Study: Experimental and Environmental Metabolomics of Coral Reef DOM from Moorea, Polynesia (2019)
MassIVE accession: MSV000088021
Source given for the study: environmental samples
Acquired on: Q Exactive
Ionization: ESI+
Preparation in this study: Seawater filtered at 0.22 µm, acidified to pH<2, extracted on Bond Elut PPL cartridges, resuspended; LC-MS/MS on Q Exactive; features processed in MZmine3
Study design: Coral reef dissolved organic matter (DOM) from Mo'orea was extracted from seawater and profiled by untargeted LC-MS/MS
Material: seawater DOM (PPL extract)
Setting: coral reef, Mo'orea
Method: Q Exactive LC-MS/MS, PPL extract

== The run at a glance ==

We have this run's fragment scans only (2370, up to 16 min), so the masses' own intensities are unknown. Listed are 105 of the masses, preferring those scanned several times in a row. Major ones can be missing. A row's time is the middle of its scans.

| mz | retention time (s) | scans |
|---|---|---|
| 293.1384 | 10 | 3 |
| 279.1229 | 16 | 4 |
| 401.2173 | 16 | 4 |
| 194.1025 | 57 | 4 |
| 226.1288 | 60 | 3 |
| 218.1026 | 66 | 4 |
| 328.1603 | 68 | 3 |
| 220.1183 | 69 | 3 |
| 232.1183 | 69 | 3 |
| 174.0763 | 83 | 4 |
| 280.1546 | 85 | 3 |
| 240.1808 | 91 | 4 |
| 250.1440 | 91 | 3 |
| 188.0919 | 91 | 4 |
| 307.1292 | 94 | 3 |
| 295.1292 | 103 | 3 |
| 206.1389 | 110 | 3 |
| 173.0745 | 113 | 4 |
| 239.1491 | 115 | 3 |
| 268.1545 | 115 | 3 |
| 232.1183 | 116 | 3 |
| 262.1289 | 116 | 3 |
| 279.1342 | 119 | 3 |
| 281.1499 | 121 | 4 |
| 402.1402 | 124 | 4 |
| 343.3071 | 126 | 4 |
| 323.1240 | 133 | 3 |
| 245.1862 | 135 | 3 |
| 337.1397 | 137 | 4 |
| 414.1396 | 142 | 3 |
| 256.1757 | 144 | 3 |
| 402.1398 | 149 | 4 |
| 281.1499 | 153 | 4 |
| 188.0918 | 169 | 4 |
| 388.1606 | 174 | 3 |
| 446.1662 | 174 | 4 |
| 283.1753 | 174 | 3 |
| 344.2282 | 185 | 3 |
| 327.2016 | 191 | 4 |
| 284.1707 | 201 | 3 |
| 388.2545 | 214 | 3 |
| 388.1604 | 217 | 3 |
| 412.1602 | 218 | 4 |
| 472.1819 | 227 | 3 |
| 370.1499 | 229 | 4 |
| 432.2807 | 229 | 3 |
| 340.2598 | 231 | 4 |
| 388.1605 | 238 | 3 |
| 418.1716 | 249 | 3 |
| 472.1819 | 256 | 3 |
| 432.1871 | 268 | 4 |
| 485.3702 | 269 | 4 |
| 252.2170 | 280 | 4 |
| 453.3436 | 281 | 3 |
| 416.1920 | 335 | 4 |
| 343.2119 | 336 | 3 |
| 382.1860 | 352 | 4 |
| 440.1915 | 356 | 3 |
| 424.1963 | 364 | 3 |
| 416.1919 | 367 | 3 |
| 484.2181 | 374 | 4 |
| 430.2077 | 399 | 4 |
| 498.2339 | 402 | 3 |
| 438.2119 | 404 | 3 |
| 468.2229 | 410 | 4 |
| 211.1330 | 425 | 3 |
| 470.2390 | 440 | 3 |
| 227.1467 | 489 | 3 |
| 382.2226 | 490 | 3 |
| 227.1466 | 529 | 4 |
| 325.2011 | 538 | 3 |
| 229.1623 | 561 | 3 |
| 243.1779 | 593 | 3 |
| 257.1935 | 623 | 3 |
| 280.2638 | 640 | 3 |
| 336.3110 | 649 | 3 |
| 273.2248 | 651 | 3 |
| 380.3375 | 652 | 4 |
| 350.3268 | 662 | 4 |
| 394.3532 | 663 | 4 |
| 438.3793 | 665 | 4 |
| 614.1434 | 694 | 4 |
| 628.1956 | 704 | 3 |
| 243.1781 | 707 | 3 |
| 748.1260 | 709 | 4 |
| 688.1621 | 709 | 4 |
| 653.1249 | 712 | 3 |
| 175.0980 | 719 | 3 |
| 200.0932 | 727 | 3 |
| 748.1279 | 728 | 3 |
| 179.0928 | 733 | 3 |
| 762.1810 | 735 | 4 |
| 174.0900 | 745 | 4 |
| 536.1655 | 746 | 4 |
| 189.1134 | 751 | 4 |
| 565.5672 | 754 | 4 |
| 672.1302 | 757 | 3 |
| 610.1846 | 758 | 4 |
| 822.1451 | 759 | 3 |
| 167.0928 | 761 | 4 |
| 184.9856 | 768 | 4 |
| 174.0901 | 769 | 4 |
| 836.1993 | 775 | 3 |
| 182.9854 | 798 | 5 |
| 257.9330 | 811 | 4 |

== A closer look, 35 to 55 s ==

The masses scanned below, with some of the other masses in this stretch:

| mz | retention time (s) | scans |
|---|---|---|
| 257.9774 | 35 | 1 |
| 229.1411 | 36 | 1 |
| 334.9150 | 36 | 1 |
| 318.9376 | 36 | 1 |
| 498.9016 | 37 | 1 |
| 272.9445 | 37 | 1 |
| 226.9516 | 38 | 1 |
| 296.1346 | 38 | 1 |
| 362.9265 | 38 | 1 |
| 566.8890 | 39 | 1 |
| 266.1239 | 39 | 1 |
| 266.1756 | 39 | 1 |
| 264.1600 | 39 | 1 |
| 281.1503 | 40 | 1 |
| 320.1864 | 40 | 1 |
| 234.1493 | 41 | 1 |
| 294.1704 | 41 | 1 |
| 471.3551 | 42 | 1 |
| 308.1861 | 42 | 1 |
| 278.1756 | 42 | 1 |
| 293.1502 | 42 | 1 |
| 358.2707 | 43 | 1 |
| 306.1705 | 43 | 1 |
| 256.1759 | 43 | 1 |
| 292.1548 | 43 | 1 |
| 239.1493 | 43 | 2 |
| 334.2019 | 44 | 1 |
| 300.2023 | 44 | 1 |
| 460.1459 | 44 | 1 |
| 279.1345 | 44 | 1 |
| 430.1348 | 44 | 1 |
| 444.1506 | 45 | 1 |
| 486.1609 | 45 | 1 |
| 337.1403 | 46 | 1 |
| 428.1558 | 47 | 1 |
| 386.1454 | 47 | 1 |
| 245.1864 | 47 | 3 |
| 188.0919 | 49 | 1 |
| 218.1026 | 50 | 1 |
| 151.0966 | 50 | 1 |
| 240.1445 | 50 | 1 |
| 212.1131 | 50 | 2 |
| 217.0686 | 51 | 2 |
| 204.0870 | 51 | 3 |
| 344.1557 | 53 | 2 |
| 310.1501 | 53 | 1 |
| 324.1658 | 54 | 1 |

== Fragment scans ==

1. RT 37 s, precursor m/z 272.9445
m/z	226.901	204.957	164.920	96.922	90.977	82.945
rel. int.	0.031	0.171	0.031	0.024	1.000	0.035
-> Reads as inorganic or metal-containing ion.

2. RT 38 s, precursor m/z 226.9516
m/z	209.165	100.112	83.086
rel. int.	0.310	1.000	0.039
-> Reads as salt cluster ion. This scan alone may not settle the call.

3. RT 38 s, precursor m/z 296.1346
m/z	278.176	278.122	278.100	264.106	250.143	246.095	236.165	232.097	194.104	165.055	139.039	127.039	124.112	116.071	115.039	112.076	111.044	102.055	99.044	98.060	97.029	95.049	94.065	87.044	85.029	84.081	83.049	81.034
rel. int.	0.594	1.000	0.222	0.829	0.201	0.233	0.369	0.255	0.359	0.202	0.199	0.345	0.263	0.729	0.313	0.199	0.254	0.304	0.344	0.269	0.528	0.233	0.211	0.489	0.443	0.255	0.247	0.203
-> Ion C11H22NO8+, likely [M+H]+ of C11H21NO8; structure open. This scan alone may not settle the call.
Peaks:
  81.034 C5H5O+
  83.049 C5H7O+
  84.081 C5H10N+
  85.029 C4H5O2+
  87.044 C4H7O2+
  94.065 C6H8N+
  95.049 C6H7O+
  97.029 C5H5O2+
  98.060 C5H8NO+
  99.044 C5H7O2+
  102.055 C4H8NO2+
  111.044 C6H7O2+
  112.076 C6H10NO+
  115.039 C5H7O3+
  116.071 C5H10NO2+
  124.112 C8H14N+
  127.039 C6H7O3+
  139.039 C7H7O3+
  165.055 C9H9O3+

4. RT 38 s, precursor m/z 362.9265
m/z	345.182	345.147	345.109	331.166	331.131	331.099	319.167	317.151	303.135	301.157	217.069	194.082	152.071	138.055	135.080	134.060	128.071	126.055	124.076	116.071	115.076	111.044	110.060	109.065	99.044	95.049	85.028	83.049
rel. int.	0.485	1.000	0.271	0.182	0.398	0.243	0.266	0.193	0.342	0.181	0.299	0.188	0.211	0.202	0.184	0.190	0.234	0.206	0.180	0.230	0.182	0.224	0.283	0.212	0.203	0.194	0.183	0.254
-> Reads as salt cluster ion. This scan alone may not settle the call.

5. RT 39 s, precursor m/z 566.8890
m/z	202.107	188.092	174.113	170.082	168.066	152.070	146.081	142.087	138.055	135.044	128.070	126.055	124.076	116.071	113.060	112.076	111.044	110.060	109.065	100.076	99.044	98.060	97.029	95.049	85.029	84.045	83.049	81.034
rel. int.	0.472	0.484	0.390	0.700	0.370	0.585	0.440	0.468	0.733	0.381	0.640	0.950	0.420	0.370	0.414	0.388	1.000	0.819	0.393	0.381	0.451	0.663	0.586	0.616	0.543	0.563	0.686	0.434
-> Reads as salt cluster ion. This scan alone may not settle the call.

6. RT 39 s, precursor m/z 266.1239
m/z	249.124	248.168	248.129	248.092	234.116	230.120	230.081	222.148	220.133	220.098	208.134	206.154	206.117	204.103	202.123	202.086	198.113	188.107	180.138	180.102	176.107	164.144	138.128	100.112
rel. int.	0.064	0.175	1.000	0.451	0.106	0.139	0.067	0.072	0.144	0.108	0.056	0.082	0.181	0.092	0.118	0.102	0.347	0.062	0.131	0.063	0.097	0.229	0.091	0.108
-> The ion is C10H20NO7+. This scan alone may not settle the call.

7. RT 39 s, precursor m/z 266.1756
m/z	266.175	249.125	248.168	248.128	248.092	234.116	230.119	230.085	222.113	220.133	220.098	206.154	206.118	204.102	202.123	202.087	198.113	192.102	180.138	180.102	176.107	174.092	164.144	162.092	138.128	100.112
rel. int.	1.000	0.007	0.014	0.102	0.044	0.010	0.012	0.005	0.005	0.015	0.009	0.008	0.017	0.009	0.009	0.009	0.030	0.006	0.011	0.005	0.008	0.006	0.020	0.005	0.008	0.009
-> The ion is C15H24NO3+. This scan alone may not settle the call.

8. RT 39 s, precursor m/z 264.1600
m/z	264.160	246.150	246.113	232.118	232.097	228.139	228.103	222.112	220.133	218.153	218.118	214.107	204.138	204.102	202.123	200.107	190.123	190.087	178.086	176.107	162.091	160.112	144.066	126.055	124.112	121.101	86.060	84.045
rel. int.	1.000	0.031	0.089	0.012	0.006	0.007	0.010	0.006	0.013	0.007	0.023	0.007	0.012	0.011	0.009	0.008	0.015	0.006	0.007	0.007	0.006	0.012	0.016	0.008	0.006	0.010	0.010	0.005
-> The ion is C15H22NO3+.
Peaks:
  84.045 C4H6NO+
  86.060 C4H8NO+
  121.101 C9H13+
  124.112 C8H14N+
  126.055 C6H8NO2+
  144.066 C6H10NO3+
  160.112 C11H14N+
  162.091 C10H12NO+
  176.107 C11H14NO+ loss of C4H8O2
  178.086 C10H12NO2+ loss of C5H10O
  190.087 C11H12NO2+ loss of C4H10O
  190.123 C12H16NO+ loss of C3H6O2
  200.107 C13H14NO+
  202.123 C13H16NO+ loss of C2H6O2
  204.102 C12H14NO2+ loss of C3H8O
  204.138 C13H18NO+ loss of C2H4O2
  218.118 C13H16NO2+ loss of C2H6O
  220.133 C13H18NO2+ loss of C2H4O
  222.112 C12H16NO3+ loss of C3H6
  228.139 C15H18NO+ loss of 2 H2O
  246.150 C15H20NO2+ loss of H2O
  264.160 C15H22NO3+ precursor

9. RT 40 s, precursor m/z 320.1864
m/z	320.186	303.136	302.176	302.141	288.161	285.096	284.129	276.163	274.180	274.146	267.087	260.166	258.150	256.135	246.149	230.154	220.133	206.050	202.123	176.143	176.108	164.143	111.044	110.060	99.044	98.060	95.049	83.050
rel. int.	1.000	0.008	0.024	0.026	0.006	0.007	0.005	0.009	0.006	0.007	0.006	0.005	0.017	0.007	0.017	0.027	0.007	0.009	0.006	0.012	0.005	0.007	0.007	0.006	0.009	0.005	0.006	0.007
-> Tentative composition C18H26NO4+.
Peaks:
  83.050 C5H7O+
  95.049 C6H7O+
  98.060 C5H8NO+
  99.044 C5H7O2+
  110.060 C6H8NO+
  111.044 C6H7O2+
  164.143 C11H18N+
  176.108 C11H14NO+
  176.143 C12H18N+
  202.123 C13H16NO+
  220.133 C13H18NO2+
  230.154 C15H20NO+ loss of C3H6O3
  246.149 C15H20NO2+ loss of C3H6O2
  258.150 C16H20NO2+ loss of C2H6O2
  274.180 C17H24NO2+ loss of CH2O2
  302.176 C18H24NO3+ loss of H2O
  320.186 C18H26NO4+ precursor

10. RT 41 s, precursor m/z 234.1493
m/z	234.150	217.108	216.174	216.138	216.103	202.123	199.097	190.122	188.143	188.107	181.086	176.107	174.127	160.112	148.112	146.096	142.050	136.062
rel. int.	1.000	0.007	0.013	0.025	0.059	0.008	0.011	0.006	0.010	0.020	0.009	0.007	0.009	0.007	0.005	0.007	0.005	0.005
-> The ion is C14H20NO2+.

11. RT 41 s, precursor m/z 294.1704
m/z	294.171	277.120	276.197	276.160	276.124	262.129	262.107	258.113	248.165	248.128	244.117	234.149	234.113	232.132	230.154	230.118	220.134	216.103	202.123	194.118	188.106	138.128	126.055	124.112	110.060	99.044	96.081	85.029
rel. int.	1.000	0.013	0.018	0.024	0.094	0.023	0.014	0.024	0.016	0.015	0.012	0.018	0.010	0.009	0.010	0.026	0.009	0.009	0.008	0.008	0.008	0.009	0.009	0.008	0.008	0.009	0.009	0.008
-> The ion is C16H24NO4+. This scan alone may not settle the call.

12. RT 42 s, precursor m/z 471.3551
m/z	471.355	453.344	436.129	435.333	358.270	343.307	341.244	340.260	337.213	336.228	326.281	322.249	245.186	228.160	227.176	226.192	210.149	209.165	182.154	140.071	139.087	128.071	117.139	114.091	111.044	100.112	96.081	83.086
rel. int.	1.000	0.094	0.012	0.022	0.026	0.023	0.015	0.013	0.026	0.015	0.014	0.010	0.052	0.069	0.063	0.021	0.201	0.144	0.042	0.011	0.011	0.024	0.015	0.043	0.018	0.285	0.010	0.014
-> Tentatively NCCCCCCNC(=O)CCCCC(=O)NCCCCCCNC(=O)CCCCC(=O)O or a related isomer (C24H46N4O5, [M+H]+).
Structure candidates for C24H46N4O5 [M+H]+, most likely first:
  NCCCCCCNC(=O)CCCCC(=O)NCCCCCCNC(=O)CCCCC(=O)O, p=23%
  other, p=77%
Peaks:
  83.086 C6H11+
  100.112 C6H14N+
  111.044 C6H7O2+
  114.091 C6H12NO+
  117.139 C6H17N2+
  128.071 C6H10NO2+
  182.154 C11H20NO+
  209.165 C12H21N2O+
  210.149 C12H20NO2+
  226.192 C12H24N3O+
  227.176 C12H23N2O2+
  228.160 C12H22NO3+
  245.186 C12H25N2O3+
  326.281 C18H36N3O2+
  340.260 C18H34N3O3+
  341.244 C18H33N2O4+
  343.307 C18H39N4O2+
  358.270 C18H36N3O4+
  435.333 C24H43N4O3+ loss of 2 H2O
  453.344 C24H45N4O4+ loss of H2O
  471.355 C24H47N4O5+ precursor

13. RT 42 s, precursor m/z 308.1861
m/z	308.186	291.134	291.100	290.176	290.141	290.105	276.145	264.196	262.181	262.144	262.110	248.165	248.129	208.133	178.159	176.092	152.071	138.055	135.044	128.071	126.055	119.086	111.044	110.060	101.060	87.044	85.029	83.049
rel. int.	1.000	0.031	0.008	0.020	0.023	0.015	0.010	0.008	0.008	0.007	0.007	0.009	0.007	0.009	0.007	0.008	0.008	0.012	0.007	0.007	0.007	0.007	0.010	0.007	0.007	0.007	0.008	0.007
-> The ion is C17H26NO4+. This scan alone may not settle the call.
Peaks:
  83.049 C5H7O+
  85.029 C4H5O2+
  87.044 C4H7O2+
  101.060 C5H9O2+
  110.060 C6H8NO+
  111.044 C6H7O2+
  119.086 C9H11+
  126.055 C6H8NO2+
  128.071 C6H10NO2+
  135.044 C8H7O2+
  138.055 C7H8NO2+
  152.071 C8H10NO2+
  176.092 C7H14NO4+
  178.159 C12H20N+
  208.133 C12H18NO2+
  248.129 C14H18NO3+ loss of C3H8O
  248.165 C15H22NO2+ loss of C2H4O2
  262.144 C15H20NO3+ loss of C2H6O
  262.181 C16H24NO2+ loss of CH2O2
  264.196 C16H26NO2+ loss of CO2
  290.176 C17H24NO3+ loss of H2O
  308.186 C17H26NO4+ precursor

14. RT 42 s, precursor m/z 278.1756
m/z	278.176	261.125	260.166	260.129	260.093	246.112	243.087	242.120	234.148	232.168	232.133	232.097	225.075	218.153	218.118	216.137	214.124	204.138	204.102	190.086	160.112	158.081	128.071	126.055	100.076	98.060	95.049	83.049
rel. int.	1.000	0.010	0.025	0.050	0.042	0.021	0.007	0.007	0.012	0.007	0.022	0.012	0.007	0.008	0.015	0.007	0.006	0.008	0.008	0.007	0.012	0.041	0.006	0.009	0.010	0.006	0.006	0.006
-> Tentative composition C16H24NO3+.
Peaks:
  83.049 C5H7O+
  95.049 C6H7O+
  98.060 C5H8NO+
  100.076 C5H10NO+
  126.055 C6H8NO2+
  128.071 C6H10NO2+
  158.081 C7H12NO3+
  160.112 C11H14N+
  190.086 C11H12NO2+ loss of C5H12O
  204.102 C12H14NO2+ loss of C4H10O
  204.138 C13H18NO+ loss of C3H6O2
  214.124 C14H16NO+
  218.118 C13H16NO2+ loss of C3H8O
  218.153 C14H20NO+ loss of C2H4O2
  232.133 C14H18NO2+ loss of C2H6O
  260.166 C16H22NO2+ loss of H2O
  278.176 C16H24NO3+ precursor

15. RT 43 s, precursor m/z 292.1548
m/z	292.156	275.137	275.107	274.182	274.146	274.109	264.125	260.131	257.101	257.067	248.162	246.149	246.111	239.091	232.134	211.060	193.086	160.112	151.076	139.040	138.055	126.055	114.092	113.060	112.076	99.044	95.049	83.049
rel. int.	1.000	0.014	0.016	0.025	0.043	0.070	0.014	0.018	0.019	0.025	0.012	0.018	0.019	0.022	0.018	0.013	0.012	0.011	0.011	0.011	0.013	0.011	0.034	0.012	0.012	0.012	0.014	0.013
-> Losses from the precursor: C2H4 to 264.125, CH2O2 to 246.149, C2H4O2 to 232.134, C5H8O4 to 160.112. Low-mass fragments fit 160.112 C11H14N+, 139.040 C7H7O3+, 138.055 C7H8NO2+, 126.055 C6H8NO2+, 114.092 C6H12NO+, 113.060 C6H9O2+, 112.076 C6H10NO+, 99.044 C5H7O2+, 95.049 C6H7O+, 83.049 C5H7O+. No formula scored well. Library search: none.

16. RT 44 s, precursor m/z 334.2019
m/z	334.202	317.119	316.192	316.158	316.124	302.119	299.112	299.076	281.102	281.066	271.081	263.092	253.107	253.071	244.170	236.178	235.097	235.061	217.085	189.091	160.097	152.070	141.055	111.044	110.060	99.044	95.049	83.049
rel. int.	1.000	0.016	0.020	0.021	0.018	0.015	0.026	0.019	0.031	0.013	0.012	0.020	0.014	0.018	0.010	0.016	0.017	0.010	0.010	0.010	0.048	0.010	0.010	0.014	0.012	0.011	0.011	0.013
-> Ion C19H28NO4+, likely [M+H]+ of C19H27NO4; structure open. This scan alone may not settle the call.
Peaks:
  83.049 C5H7O+
  95.049 C6H7O+
  99.044 C5H7O2+
  110.060 C6H8NO+
  111.044 C6H7O2+
  141.055 C7H9O3+
  152.070 C8H10NO2+
  160.097 C7H14NO3+
  189.091 C12H13O2+
  217.085 C13H13O3+
  235.097 C13H15O4+ loss of C6H13N
  236.178 C15H24O2+•
  244.170 C16H22NO+ loss of C3H6O3
  334.202 C19H28NO4+ precursor

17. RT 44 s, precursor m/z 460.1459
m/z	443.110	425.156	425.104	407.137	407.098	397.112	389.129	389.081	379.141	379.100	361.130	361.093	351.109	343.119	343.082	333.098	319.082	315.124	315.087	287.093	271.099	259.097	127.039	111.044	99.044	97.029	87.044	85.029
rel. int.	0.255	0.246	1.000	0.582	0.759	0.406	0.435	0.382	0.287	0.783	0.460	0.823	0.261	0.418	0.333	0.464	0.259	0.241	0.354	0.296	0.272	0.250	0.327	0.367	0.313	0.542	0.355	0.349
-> Low-mass fragments fit 127.039 C6H7O3+, 111.044 C6H7O2+, 99.044 C5H7O2+, 97.029 C5H5O2+, 87.044 C4H7O2+, 85.029 C4H5O2+. No formula scored well. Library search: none.

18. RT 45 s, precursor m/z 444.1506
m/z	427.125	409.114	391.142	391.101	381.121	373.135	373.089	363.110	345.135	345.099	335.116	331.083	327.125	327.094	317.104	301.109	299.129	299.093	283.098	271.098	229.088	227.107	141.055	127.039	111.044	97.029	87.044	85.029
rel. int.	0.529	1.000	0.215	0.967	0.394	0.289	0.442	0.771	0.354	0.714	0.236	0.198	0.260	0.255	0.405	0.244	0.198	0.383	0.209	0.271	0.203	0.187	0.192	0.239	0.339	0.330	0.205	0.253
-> Ion C19H26NO11+, likely [M+NH4]+ of C19H22O11; structure open.

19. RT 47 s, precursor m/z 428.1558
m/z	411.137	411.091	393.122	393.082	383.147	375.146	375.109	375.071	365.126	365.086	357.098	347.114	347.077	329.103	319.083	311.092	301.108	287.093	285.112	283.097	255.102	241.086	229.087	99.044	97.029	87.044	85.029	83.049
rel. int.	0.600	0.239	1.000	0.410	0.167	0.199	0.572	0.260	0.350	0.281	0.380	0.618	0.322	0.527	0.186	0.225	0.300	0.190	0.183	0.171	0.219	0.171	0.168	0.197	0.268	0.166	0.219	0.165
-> Ion C19H26NO10+, likely [M+NH4]+ of C19H22O10; structure open.
Peaks:
  83.049 C5H7O+
  85.029 C4H5O2+
  87.044 C4H7O2+
  97.029 C5H5O2+
  99.044 C5H7O2+
  229.087 C14H13O3+
  255.102 C16H15O3+
  283.097 C17H15O4+
  285.112 C17H17O4+
  287.093 C16H15O5+
  301.108 C17H17O5+
  311.092 C18H15O5+
  319.083 C16H15O7+
  329.103 C18H17O6+
  347.077 C17H15O8+
  347.114 C18H19O7+
  357.098 C19H17O7+
  365.086 C17H17O9+
  375.109 C19H19O8+ loss of 2 H2O + NH3

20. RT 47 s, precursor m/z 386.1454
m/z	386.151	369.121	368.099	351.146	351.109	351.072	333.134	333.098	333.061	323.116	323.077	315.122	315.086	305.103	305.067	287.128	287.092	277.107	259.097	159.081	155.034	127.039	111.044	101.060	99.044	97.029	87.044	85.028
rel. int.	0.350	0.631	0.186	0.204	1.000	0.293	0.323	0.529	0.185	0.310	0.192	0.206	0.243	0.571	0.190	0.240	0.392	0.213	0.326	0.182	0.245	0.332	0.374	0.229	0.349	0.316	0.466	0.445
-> Ion C17H24NO9+, likely [M+NH4]+ of C17H20O9; structure open.
Peaks:
  85.028 C4H5O2+
  87.044 C4H7O2+
  97.029 C5H5O2+
  99.044 C5H7O2+
  101.060 C5H9O2+
  111.044 C6H7O2+
  127.039 C6H7O3+
  155.034 C7H7O4+
  159.081 C11H11O+
  259.097 C15H15O4+
  277.107 C15H17O5+
  287.092 C16H15O5+
  305.067 C15H13O7+
  305.103 C16H17O6+
  315.086 C17H15O6+
  323.077 C15H15O8+
  333.098 C17H17O7+ loss of 2 H2O + NH3

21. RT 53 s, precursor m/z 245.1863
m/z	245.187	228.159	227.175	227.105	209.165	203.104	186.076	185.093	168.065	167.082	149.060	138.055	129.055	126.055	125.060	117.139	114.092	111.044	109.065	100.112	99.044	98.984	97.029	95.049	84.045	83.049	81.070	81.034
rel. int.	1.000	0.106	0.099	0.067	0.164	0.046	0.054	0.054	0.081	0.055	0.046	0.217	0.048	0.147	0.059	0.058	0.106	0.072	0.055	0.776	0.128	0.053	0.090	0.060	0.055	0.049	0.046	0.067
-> Ion C12H25N2O3+, likely [M+H]+ of C12H24N2O3; structure open.
Peaks:
  81.034 C5H5O+
  81.070 C6H9+
  83.049 C5H7O+
  84.045 C4H6NO+
  95.049 C6H7O+
  97.029 C5H5O2+
  99.044 C5H7O2+
  100.112 C6H14N+
  109.065 C7H9O+
  111.044 C6H7O2+
  114.092 C6H12NO+
  117.139 C6H17N2+
  125.060 C7H9O2+
  126.055 C6H8NO2+
  129.055 C6H9O3+
  209.165 C12H21N2O+ loss of 2 H2O
  227.175 C12H23N2O2+ loss of H2O
  228.159 C12H22NO3+ loss of NH3
  245.187 C12H25N2O3+ precursor

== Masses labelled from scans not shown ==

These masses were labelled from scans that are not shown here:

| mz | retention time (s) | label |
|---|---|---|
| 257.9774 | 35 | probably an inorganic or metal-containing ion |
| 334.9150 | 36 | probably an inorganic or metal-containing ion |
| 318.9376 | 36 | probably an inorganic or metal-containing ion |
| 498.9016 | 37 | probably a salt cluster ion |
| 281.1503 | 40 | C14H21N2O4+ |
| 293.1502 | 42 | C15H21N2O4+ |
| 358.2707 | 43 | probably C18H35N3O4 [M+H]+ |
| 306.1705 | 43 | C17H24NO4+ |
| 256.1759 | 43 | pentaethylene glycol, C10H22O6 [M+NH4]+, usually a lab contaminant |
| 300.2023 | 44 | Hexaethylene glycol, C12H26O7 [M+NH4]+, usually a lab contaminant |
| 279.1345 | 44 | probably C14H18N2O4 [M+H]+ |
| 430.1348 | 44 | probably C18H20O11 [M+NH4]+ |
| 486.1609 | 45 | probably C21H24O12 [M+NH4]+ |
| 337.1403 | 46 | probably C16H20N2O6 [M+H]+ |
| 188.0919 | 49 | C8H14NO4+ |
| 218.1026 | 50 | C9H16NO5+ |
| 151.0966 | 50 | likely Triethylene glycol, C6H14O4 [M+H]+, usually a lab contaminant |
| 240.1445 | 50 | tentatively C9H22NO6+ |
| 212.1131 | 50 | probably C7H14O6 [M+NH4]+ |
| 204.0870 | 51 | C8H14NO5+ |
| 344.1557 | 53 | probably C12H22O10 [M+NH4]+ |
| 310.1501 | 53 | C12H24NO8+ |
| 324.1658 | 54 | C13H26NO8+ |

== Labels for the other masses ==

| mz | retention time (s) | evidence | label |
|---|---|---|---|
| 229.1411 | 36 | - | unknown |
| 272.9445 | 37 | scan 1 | probably an inorganic or metal-containing ion |
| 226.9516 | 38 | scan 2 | probably a salt cluster ion |
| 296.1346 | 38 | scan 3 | probably C11H21NO8 [M+H]+ |
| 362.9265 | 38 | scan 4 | probably a salt cluster ion |
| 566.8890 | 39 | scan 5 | probably a salt cluster ion |
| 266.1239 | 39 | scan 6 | probably C10H20NO7+ |
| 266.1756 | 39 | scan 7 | probably C15H24NO3+ |
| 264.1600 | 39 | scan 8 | C15H22NO3+ |
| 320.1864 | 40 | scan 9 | tentatively C18H26NO4+ |
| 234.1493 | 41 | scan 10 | probably C14H20NO2+ |
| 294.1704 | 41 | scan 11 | probably C16H24NO4+ |
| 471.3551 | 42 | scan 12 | tentatively NCCCCCCNC(=O)CCCCC(=O)NCCCCCCNC(=O)CCCCC(=O)O or an isomer, C24H46N4O5 [M+H]+, usually a lab contaminant |
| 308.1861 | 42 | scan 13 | probably C17H26NO4+ |
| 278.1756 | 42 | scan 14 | tentatively C16H24NO3+ |
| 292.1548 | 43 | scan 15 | unknown |
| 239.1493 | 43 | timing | probably [M+H]+ of the molecule that gives 256.1759 (pentaethylene glycol), usually a lab contaminant |
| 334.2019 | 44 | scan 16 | probably C19H27NO4 [M+H]+ |
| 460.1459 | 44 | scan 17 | unknown |
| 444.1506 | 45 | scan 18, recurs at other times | probably C19H22O11 [M+NH4]+ (perhaps background, or a peak's tail) |
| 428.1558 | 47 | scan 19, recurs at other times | probably C19H22O10 [M+NH4]+ (perhaps background, or a peak's tail) |
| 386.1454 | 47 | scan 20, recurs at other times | probably C17H20O9 [M+NH4]+ (perhaps background, or a peak's tail) |
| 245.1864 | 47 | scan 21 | probably C12H24N2O3 [M+H]+ |
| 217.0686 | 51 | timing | probably [M+Na]+ of the molecule that gives 212.1131 (C7H14O6) |

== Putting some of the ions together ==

- At 43 s, 2 masses probably come from one molecule, pentaethylene glycol (C10H22O6), usually a lab contaminant: 256.1759 [M+NH4]+ and 239.1493 [M+H]+.
- At 50 s, 2 masses probably come from one molecule, C7H14O6: 212.1131 [M+NH4]+ and 217.0686 [M+Na]+.